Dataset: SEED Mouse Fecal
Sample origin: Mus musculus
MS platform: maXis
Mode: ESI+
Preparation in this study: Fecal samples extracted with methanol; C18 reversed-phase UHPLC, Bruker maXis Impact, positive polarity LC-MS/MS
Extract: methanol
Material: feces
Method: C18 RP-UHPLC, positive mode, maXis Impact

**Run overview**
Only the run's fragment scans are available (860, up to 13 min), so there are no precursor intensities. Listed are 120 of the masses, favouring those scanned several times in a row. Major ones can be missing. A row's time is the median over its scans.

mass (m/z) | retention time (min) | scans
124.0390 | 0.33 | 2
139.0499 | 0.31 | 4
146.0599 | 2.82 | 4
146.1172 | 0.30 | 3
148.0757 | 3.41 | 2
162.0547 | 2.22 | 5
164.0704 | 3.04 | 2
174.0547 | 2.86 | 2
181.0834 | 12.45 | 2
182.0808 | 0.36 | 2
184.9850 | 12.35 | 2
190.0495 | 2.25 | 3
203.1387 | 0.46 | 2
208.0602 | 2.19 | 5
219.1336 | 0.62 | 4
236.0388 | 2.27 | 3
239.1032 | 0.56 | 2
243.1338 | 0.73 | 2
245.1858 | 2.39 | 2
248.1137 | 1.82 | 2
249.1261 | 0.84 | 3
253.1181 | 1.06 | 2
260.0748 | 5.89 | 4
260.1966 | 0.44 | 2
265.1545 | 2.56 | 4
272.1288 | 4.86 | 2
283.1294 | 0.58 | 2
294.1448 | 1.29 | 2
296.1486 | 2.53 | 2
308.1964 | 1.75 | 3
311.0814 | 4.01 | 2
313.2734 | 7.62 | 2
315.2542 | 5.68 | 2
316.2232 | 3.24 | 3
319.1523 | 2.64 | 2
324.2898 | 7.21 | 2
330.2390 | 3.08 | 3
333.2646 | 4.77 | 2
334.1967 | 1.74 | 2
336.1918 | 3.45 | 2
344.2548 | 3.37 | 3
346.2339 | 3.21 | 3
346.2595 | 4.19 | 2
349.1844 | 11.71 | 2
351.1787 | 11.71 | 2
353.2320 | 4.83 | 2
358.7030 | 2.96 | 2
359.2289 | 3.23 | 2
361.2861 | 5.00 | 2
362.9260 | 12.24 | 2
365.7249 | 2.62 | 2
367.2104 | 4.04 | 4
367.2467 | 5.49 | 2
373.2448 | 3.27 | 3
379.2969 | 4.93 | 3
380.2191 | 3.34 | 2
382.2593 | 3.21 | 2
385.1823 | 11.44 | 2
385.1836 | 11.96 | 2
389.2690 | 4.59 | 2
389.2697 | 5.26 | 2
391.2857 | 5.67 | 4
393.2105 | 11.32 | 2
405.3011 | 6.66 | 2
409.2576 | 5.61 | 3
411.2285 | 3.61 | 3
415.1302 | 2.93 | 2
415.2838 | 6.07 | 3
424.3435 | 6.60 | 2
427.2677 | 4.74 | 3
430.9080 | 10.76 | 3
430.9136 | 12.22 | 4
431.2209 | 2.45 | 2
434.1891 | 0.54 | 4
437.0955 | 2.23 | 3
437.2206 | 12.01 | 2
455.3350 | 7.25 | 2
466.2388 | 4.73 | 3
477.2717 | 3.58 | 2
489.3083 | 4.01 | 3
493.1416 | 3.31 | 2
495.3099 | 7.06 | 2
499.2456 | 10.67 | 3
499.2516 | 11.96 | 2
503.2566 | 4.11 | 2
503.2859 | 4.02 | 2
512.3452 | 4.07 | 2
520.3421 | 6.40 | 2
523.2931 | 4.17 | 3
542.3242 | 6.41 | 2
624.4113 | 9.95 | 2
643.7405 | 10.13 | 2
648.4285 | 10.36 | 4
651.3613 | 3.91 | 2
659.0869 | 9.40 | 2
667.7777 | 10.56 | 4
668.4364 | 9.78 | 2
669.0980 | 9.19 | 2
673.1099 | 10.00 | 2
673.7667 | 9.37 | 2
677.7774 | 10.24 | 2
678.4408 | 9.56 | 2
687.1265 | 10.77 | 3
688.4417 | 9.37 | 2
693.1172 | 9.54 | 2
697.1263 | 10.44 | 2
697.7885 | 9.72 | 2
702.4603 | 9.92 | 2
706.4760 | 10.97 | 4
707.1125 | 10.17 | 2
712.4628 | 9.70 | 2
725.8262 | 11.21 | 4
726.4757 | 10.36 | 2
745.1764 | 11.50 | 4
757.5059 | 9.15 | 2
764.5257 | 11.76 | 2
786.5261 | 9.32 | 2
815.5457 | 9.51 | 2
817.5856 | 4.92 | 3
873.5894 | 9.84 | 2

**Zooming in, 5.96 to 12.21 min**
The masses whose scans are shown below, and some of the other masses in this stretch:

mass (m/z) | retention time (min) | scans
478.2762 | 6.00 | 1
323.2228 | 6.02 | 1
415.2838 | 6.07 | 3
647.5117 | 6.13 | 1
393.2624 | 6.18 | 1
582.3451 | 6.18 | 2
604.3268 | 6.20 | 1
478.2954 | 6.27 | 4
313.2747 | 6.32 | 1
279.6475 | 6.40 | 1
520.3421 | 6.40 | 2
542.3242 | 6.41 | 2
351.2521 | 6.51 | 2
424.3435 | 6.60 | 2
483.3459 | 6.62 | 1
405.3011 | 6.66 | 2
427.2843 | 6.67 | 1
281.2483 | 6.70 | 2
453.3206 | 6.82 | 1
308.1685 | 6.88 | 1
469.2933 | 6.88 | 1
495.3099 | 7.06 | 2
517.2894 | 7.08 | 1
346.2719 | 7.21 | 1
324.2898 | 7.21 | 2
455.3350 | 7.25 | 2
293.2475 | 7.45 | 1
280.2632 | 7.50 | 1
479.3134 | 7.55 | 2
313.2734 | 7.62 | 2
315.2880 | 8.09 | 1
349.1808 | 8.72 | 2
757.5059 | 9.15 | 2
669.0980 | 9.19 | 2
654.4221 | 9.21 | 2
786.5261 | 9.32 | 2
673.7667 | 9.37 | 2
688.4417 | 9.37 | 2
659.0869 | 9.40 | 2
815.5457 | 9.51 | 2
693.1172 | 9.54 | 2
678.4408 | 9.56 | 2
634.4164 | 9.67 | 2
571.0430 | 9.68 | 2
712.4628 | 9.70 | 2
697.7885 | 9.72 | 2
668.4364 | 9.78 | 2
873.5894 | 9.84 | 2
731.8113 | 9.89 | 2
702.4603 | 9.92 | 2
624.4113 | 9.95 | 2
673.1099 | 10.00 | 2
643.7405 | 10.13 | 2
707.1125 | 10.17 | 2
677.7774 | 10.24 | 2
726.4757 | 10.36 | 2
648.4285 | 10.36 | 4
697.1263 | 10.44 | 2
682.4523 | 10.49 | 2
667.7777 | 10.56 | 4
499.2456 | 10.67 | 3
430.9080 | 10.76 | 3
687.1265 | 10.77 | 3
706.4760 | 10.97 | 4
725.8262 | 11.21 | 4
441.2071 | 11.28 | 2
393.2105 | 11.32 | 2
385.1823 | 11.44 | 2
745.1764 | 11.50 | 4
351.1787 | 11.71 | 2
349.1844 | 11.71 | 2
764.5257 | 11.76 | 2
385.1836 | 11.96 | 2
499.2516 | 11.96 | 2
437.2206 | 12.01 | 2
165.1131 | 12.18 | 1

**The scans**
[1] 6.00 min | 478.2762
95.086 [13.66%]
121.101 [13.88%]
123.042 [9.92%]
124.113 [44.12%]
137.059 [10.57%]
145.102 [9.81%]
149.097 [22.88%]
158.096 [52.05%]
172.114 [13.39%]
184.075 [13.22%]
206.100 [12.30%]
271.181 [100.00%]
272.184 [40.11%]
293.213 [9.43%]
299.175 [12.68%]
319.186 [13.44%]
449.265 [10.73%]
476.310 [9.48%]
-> By mass alone: 158.096 C11H12N+, 145.102 C11H13+, 124.113 C8H14N+, 121.101 C9H13+, 95.086 C7H11+.

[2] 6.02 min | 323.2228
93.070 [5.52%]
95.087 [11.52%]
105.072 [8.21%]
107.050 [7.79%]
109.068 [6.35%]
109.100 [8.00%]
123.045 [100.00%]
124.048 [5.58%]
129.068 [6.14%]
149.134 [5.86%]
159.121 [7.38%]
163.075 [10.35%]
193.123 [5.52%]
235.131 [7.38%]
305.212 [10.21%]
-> Ion C19H31O4+, likely [M+H]+ of C19H30O4; structure open. Likely class: Fatty Acyls.
Possible structures for C19H30O4 [M+H]+ (probability):
1-(3,5-dihydroxyphenyl)-12-hydroxytridecan-2-one, CC(O)CCCCCCCCCC(=O)Cc1cc(O)cc(O)c1 (11%)
13-(3,5-dihydroxyphenyl)-12-hydroxytridecan-6-one, CCCCCC(=O)CCCCCC(O)Cc1cc(O)cc(O)c1 (3%)
not listed (86%)
Assigned peaks:
305.212 = C19H29O3+
193.123 = C12H17O2+
163.075 = C10H11O2+
149.134 = C11H17+
123.045 = C7H7O2+
107.050 = C7H7O+
95.087 = C7H11+
93.070 = C7H9+

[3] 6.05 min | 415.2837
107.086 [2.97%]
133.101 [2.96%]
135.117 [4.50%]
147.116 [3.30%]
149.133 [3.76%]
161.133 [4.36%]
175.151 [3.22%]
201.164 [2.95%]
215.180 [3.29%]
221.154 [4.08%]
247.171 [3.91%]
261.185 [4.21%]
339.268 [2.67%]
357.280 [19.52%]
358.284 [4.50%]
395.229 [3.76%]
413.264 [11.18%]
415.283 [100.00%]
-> Level 3: C24H40O4 | [M+Na]+ | Deoxycholic acid or isomer | CC(CCC(=O)O)C1CCC2C3CCC4CC(O)CCC4(C)C3CC(O)C12C The spectrum does not separate it from ChenoDeoxyCholic acid (CC(CCC(=O)O)C1CCC2C3C(O)CC4CC(O)CCC4(C)C3CCC12C).
Assigned peaks:
415.283 = precursor
357.280 = C24H37O2+
261.185 = C17H25O2+
247.171 = C16H23O2+
221.154 = C14H21O2+
215.180 = C16H23+
201.164 = C15H21+
161.133 = C12H17+
149.133 = C11H17+
147.116 = C11H15+
135.117 = C10H15+
133.101 = C10H13+
107.086 = C8H11+

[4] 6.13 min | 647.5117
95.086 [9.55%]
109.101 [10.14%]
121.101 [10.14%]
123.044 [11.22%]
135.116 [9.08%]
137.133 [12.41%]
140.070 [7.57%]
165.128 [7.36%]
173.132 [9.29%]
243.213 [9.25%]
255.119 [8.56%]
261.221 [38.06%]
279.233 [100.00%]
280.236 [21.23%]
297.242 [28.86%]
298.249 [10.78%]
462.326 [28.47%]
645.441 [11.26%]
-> Best ion formula, uncertain: C36H71O9+.
Possible structures for C36H70O9 [M+H]+ (probability):
O=C(O)CCCCCCCC(O)C(O)CCCCCCCCOC(=O)CCCCCCCC(O)C(O)CCCCCCCCO (22%)
not listed (78%)
Assigned peaks:
297.242 = C18H33O3+
279.233 = C18H31O2+
261.221 = C18H29O+
243.213 = C18H27+
173.132 = C13H17+
165.128 = C11H17O+
137.133 = C10H17+
135.116 = C10H15+
123.044 = C7H7O2+
121.101 = C9H13+
109.101 = C8H13+
95.086 = C7H11+

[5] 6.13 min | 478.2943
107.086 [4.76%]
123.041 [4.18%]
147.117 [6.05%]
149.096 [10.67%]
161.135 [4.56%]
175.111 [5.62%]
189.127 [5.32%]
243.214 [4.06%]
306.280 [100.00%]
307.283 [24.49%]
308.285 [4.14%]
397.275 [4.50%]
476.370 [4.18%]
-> [M+H]+ of C23H44NO7P; a weak lead is GP-NAE 18:2, CCCCCC=CCC=CCCCCCCCC(=O)NCCOP(=O)(O)OCC(O)CO or something close to it. Likely class: Glycerophospholipids.
Assigned peaks:
306.280 = C20H36NO+
189.127 = C13H17O+
175.111 = C12H15O+
149.096 = C10H13O+
147.117 = C11H15+
107.086 = C8H11+

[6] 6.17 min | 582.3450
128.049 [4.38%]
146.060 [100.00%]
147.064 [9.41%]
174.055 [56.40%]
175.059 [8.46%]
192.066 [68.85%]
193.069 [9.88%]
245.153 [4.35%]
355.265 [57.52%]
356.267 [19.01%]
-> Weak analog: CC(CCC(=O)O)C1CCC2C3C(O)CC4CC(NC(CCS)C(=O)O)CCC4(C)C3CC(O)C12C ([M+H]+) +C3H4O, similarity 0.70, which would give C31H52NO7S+.

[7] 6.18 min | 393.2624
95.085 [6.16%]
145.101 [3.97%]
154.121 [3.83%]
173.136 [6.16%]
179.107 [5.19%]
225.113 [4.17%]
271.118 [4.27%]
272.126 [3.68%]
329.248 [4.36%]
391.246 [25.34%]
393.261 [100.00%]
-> Best ion formula, uncertain: C21H38NaO5+. A better scan would help confirm this.

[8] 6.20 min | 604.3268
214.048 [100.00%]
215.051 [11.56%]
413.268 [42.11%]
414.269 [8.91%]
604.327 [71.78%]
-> Best ion formula, uncertain: C34H47NNaO7+.
Possible structures for C34H47NO7 [M+Na]+ (probability):
CC(CCC(=O)O)C1CCC2C3C(O)CC4CC(OC(=O)CC5C(=O)Nc6ccccc65)CCC4(C)C3CC(O)C12C (in silico) (23%)
not listed (77%)
Assigned peaks:
604.327 = precursor
214.048 = C10H9NNaO3+

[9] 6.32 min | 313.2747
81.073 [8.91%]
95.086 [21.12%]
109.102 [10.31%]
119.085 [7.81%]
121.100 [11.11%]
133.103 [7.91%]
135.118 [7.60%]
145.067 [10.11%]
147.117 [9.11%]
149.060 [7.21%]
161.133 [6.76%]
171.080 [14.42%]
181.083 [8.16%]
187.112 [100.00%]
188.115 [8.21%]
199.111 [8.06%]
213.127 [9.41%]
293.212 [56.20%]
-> Ion formula C19H37O3+; adduct and structure open. A better scan would help confirm this. Some main peaks are unassigned, so the spectrum may be mixed.

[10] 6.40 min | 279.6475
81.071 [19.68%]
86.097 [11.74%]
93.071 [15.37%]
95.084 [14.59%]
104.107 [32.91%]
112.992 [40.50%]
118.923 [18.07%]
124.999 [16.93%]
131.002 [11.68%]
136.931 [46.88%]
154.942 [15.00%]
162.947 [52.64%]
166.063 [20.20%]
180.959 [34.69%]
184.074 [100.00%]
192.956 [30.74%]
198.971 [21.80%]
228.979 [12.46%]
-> No annotation.

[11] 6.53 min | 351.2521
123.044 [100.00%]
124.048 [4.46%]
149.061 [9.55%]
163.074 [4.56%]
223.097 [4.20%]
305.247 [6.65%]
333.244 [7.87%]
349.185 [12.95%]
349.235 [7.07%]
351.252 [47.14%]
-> Best ion formula, uncertain: C21H35O4+. A better scan would help confirm this.
Assigned peaks:
351.252 = precursor
333.244 = C21H33O3+
305.247 = C20H33O2+
223.097 = C12H15O4+
163.074 = C10H11O2+
149.061 = C9H9O2+
123.044 = C7H7O2+

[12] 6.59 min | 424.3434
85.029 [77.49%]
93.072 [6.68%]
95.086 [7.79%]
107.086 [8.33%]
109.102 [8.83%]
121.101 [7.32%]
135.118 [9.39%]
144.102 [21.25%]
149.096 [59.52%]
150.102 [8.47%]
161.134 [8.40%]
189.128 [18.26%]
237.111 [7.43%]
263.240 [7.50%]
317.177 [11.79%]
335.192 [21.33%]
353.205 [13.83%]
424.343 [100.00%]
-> Ion formula C25H46NO4+; adduct and structure open. Likely class: Fatty Acyls. A better scan would help confirm this.
Assigned peaks:
424.343 = precursor
189.128 = C13H17O+
161.134 = C12H17+
149.096 = C10H13O+
144.102 = C7H14NO2+
121.101 = C9H13+
109.102 = C8H13+
107.086 = C8H11+
95.086 = C7H11+
85.029 = C4H5O2+

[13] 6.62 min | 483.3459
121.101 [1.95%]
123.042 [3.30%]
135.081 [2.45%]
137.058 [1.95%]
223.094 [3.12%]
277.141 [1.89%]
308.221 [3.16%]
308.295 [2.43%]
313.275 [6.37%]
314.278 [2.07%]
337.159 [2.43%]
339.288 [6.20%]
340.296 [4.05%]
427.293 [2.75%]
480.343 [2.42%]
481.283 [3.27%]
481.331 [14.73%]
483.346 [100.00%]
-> No confident match or formula.

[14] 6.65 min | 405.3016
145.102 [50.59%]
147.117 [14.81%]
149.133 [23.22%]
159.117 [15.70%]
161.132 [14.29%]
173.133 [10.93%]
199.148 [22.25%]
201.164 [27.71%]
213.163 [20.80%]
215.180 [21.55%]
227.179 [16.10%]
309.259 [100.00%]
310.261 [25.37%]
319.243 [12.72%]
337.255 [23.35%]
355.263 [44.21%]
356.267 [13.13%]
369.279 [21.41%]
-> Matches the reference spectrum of methyl (3alpha)-3-hydroxy-12-oxocholan-24-oate. Formula C25H40O4, ion [M+H]+, structure COC(=O)CCC(C)C1CCC2C3CCC4CC(O)CCC4(C)C3CC(=O)C12C.
Assigned peaks:
369.279 = C25H37O2+
355.263 = C24H35O2+
337.255 = C24H33O+
319.243 = C24H31+
309.259 = C23H33+
227.179 = C17H23+
215.180 = C16H23+
213.163 = C16H21+
201.164 = C15H21+
199.148 = C15H19+
173.133 = C13H17+
161.132 = C12H17+
159.117 = C12H15+
149.133 = C11H17+
147.117 = C11H15+
145.102 = C11H13+

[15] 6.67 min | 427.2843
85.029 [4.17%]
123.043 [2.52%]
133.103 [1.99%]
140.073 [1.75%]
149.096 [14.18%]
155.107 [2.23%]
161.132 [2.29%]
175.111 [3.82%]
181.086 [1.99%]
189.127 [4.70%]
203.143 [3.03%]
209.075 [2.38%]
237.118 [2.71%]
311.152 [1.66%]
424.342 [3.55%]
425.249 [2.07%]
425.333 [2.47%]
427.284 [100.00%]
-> Appears at about the same time as scan 14, and together they fit one molecule, C25H40O4, as [M+H]+ there and [M+Na]+ here. [M+Na]+ of C25H40O4; a weak lead is methyl (3alpha)-3-hydroxy-12-oxocholan-24-oate, COC(=O)CCC(C)C1CCC2C3CCC4CC(O)CCC4(C)C3CC(=O)C12C or something close to it. Another ion of the same compound would help confirm this.
Assigned peaks:
427.284 = precursor
203.143 = C14H19O+
189.127 = C13H17O+
181.086 = C10H13O3+
175.111 = C12H15O+
161.132 = C12H17+
155.107 = C9H15O2+
149.096 = C10H13O+
123.043 = C5H8NaO2+
85.029 = C4H5O2+

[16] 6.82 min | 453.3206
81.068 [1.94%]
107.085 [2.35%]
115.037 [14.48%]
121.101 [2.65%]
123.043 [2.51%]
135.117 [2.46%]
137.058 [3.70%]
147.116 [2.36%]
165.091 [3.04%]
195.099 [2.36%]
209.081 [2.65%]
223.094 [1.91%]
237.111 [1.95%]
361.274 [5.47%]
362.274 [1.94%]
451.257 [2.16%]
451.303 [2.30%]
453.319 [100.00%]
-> Best ion formula, uncertain: C24H46NaO6+. A better scan would help confirm this.
Possible structures for C24H46O6 [M+Na]+ (probability):
Sorbitan stearate, CCCCCCCCCCCCCCCCCC(=O)OCC(O)C1OCC(O)C1O (20%)
not listed (80%)
Assigned peaks:
453.319 = precursor
223.094 = C10H16NaO4+
195.099 = C9H16NaO3+
165.091 = C10H13O2+
137.058 = C6H10NaO2+
135.117 = C10H15+
123.043 = C7H7O2+
121.101 = C9H13+
115.037 = C3H8NaO3+
107.085 = C8H11+

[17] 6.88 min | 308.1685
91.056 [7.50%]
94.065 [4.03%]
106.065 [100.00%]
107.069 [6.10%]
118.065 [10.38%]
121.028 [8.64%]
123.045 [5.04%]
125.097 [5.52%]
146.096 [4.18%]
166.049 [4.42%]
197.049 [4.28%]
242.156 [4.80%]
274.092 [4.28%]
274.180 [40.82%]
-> Formula candidates: C17H26NO2S+, score 0.80. Top candidate: [M+H]+ of C17H25NO2S. If C17H26NO2S+: fragments: 274.180 C17H24NO2+, 242.156 C13H24NOS+, 146.096 C10H12N+, 125.097 C8H13O+, 123.045 C7H7O2+, 121.028 C7H5O2+, 118.065 C8H8N+, 106.065 C7H8N+, 94.065 C6H8N+. Losses from the precursor: H2S to 274.180.

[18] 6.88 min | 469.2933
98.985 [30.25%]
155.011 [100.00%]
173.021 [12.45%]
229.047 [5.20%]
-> Tentatively the lipid LPG O-16:1 (C22H45O8P, [M+H]+).
Assigned peaks:
229.047 = C6H14O7P+
173.021 = C3H10O6P+
155.011 = C3H8O5P+
98.985 = H4O4P+

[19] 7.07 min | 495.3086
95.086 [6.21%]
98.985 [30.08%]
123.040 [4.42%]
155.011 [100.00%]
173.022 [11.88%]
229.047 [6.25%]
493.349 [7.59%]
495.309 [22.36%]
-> Ion C24H48O8P+, likely [M+H]+ of C24H47O8P; structure open. Likely class: Glycerophospholipids.
Assigned peaks:
495.309 = precursor
229.047 = C6H14O7P+
155.011 = C3H8O5P+
98.985 = H4O4P+
95.086 = C7H11+

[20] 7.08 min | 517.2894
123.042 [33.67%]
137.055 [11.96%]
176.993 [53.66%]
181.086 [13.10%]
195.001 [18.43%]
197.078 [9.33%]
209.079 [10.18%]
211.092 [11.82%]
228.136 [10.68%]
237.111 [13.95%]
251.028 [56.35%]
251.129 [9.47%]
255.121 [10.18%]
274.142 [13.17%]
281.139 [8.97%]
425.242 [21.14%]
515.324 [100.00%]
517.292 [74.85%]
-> Comes out with scan 19, and the two masses fit one molecule, C24H47O8P, as [M+H]+ there and [M+Na]+ here. The ion is then C24H47NaO8P+.
Assigned peaks:
517.292 = precursor
425.242 = C21H39NaO5P+
281.139 = C15H21O5+
251.129 = C14H19O4+
251.028 = C6H13NaO7P+
209.079 = C9H14NaO4+
197.078 = C8H14NaO4+
181.086 = C10H13O3+
176.993 = C3H7NaO5P+
123.042 = C5H8NaO2+

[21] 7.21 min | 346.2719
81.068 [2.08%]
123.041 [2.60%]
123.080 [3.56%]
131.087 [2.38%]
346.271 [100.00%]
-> Best ion formula, uncertain: C20H37NNaO2+.
Possible structures for C20H37NO2 [M+Na]+ (probability):
CCCCC1(CCCC)CCC2CC(=O)NC(CO)CC2(C)C1 (12%)
not listed (88%)
Assigned peaks:
346.271 = precursor
131.087 = C10H11+
123.080 = C8H11O+
123.041 = C5H8NaO2+

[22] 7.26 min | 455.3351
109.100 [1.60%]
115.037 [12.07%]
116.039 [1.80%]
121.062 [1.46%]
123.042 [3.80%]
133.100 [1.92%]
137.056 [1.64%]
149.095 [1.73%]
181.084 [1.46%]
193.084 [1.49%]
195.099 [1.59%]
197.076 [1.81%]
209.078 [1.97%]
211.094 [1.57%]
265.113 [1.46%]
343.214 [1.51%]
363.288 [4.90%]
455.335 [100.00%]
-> Best ion formula, uncertain: C24H48NaO6+.
Assigned peaks:
455.335 = precursor
211.094 = C9H16NaO4+
195.099 = C9H16NaO3+
181.084 = C8H14NaO3+
149.095 = C10H13O+
123.042 = C5H8NaO2+
121.062 = C6H10NaO+
115.037 = C3H8NaO3+
109.100 = C8H13+

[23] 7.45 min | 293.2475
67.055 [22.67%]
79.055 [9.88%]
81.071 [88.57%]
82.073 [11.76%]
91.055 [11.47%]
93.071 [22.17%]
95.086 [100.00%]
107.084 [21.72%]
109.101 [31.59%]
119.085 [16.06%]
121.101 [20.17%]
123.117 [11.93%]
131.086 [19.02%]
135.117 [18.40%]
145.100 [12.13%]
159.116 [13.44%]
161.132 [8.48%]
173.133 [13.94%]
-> Tentatively the lipid FA 18:3 methyl ester (C19H32O2, [M+H]+).
Assigned peaks:
161.132 = C12H17+
159.116 = C12H15+
145.100 = C11H13+
135.117 = C10H15+
131.086 = C10H11+
123.117 = C9H15+
121.101 = C9H13+
119.085 = C9H11+
109.101 = C8H13+
95.086 = C7H11+
93.071 = C7H9+
91.055 = C7H7+
81.071 = C6H9+
79.055 = C6H7+
67.055 = C5H7+

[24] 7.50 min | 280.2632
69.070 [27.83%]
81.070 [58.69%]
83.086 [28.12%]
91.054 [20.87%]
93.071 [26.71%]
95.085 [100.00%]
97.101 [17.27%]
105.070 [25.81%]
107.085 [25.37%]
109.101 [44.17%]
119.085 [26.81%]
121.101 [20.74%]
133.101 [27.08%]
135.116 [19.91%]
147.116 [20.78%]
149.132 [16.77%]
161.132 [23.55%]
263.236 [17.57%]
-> Tentatively the lipid FA 18:2 amide (C18H33NO, [M+H]+).
Assigned peaks:
263.236 = C18H31O+
149.132 = C11H17+
135.116 = C10H15+
133.101 = C10H13+
121.101 = C9H13+
119.085 = C9H11+
109.101 = C8H13+
107.085 = C8H11+
105.070 = C8H9+
97.101 = C7H13+
95.085 = C7H11+
93.071 = C7H9+
91.054 = C7H7+
83.086 = C6H11+
81.070 = C6H9+
69.070 = C5H9+

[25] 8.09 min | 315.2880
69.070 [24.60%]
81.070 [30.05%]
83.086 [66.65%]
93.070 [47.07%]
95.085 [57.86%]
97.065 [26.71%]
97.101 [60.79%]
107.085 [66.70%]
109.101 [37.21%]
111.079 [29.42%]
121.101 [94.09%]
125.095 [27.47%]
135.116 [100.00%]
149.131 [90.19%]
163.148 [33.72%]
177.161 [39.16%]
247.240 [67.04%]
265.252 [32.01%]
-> Ion C19H39O3+, likely [M+H]+ of C19H38O3; structure open. Likely class: Fatty Acyls.
Assigned peaks:
265.252 = C18H33O+
247.240 = C18H31+
163.148 = C12H19+
149.131 = C11H17+
135.116 = C10H15+
121.101 = C9H13+
111.079 = C7H11O+
109.101 = C8H13+
107.085 = C8H11+
97.101 = C7H13+
97.065 = C6H9O+
95.085 = C7H11+
93.070 = C7H9+
83.086 = C6H11+
81.070 = C6H9+
69.070 = C5H9+

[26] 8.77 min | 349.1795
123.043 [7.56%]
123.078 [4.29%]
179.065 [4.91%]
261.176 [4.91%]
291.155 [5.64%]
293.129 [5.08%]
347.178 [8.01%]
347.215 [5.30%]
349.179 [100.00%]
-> Best ion formula, uncertain: C21H26NaO3+.

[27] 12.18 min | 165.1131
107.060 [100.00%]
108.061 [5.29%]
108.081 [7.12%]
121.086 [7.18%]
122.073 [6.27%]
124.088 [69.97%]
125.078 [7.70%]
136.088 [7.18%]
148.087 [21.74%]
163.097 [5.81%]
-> Ion formula C8H13N4+; adduct and structure open.
Assigned peaks:
148.087 = C8H10N3+
136.088 = C7H10N3+
124.088 = C6H10N3+
108.081 = C7H10N+
107.060 = C6H7N2+

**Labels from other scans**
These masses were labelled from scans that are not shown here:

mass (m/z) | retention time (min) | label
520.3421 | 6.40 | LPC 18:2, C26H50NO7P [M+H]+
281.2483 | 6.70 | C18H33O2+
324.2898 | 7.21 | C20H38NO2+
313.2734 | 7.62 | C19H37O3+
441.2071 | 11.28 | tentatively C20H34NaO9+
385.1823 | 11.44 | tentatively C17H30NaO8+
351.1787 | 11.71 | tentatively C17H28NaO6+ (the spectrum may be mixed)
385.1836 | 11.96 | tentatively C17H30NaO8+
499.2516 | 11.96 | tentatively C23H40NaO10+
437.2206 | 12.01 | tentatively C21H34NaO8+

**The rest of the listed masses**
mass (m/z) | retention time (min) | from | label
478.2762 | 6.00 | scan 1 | no label
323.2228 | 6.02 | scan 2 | probably C19H30O4 [M+H]+
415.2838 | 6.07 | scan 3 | tentatively Deoxycholic acid or an isomer, C24H40O4 [M+Na]+
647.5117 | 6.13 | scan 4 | tentatively C36H71O9+
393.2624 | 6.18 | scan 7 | tentatively C21H38NaO5+
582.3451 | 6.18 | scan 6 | no label
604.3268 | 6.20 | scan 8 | tentatively C34H47NNaO7+
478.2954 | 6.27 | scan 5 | tentatively GP-NAE 18:2 or an isomer, C23H44NO7P [M+H]+
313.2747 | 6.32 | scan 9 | probably C19H37O3+ (the spectrum may be mixed)
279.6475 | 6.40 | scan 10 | no label
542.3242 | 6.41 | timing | probably [M+Na]+ of the molecule that gives 520.3421 (LPC 18:2)
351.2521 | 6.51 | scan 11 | tentatively C21H35O4+
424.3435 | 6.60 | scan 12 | probably C25H46NO4+
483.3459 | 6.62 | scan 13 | no label
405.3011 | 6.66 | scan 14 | putatively methyl (3alpha)-3-hydroxy-12-oxocholan-24-oate, C25H40O4 [M+H]+
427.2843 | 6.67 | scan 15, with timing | probably [M+Na]+ of the molecule that gives 405.3011 (C25H40O4)
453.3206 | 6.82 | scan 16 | tentatively C24H46NaO6+
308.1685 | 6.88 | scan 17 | no label
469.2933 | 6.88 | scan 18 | tentatively LPG O-16:1, C22H45O8P [M+H]+
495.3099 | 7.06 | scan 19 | probably C24H47O8P [M+H]+
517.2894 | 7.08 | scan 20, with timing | probably [M+Na]+ of the molecule that gives 495.3099 (C24H47O8P)
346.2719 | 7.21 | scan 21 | tentatively C20H37NNaO2+
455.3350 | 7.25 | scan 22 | tentatively C24H48NaO6+
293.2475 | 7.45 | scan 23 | tentatively FA 18:3 methyl ester, C19H32O2 [M+H]+
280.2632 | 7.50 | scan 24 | tentatively FA 18:2 amide, C18H33NO [M+H]+
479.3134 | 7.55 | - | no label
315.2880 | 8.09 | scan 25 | probably C19H38O3 [M+H]+
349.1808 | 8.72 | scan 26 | tentatively C21H26NaO3+
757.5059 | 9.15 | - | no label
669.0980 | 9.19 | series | likely a PEG-type polymer or detergent, one of a series 44.026 Da apart in neutral mass
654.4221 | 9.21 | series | likely a PEG-type polymer or detergent, one of a series 44.026 Da apart in neutral mass
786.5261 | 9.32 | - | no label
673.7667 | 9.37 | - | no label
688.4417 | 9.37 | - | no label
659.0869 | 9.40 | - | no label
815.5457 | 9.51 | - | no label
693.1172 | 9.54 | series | likely a PEG-type polymer or detergent, one of a series 44.026 Da apart in neutral mass
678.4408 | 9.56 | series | likely a PEG-type polymer or detergent, one of a series 44.026 Da apart in neutral mass
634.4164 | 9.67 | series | likely a PEG-type polymer or detergent, one of a series 44.026 Da apart in neutral mass
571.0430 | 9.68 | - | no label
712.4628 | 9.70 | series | likely a PEG-type polymer or detergent, one of a series 44.026 Da apart in neutral mass
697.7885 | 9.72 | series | likely a PEG-type polymer or detergent, one of a series 44.026 Da apart in neutral mass
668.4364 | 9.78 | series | likely a PEG-type polymer or detergent, one of a series 44.026 Da apart in neutral mass
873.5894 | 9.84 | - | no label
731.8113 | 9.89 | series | likely a PEG-type polymer or detergent, one of a series 44.026 Da apart in neutral mass
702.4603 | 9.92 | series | likely a PEG-type polymer or detergent, one of a series 44.026 Da apart in neutral mass
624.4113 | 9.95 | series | likely a PEG-type polymer or detergent, one of a series 44.026 Da apart in neutral mass
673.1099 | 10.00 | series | likely a PEG-type polymer or detergent, one of a series 44.026 Da apart in neutral mass
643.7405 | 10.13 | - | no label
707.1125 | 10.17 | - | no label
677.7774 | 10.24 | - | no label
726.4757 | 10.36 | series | likely a PEG-type polymer or detergent, one of a series 44.026 Da apart in neutral mass
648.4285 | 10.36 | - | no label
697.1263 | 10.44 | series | likely a PEG-type polymer or detergent, one of a series 44.026 Da apart in neutral mass
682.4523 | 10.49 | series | likely a PEG-type polymer or detergent, one of a series 44.026 Da apart in neutral mass
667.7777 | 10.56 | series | likely a PEG-type polymer or detergent, one of a series 44.026 Da apart in neutral mass
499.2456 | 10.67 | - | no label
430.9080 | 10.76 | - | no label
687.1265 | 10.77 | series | likely a PEG-type polymer or detergent, one of a series 44.026 Da apart in neutral mass
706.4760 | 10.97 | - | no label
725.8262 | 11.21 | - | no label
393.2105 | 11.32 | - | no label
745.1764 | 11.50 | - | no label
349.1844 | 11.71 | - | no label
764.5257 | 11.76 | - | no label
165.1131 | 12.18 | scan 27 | C8H13N4+

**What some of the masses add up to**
- At 6.40 min, 2 masses probably come from one molecule, LPC 18:2 (C26H50NO7P): 520.3421 [M+H]+ and 542.3242 [M+Na]+.
- At 6.66 min, 2 masses probably come from one molecule, putatively methyl (3alpha)-3-hydroxy-12-oxocholan-24-oate (C25H40O4): 405.3011 [M+H]+ and 427.2843 [M+Na]+.
- At 7.06 min, 2 masses probably come from one molecule, C24H47O8P: 495.3099 [M+H]+ and 517.2894 [M+Na]+.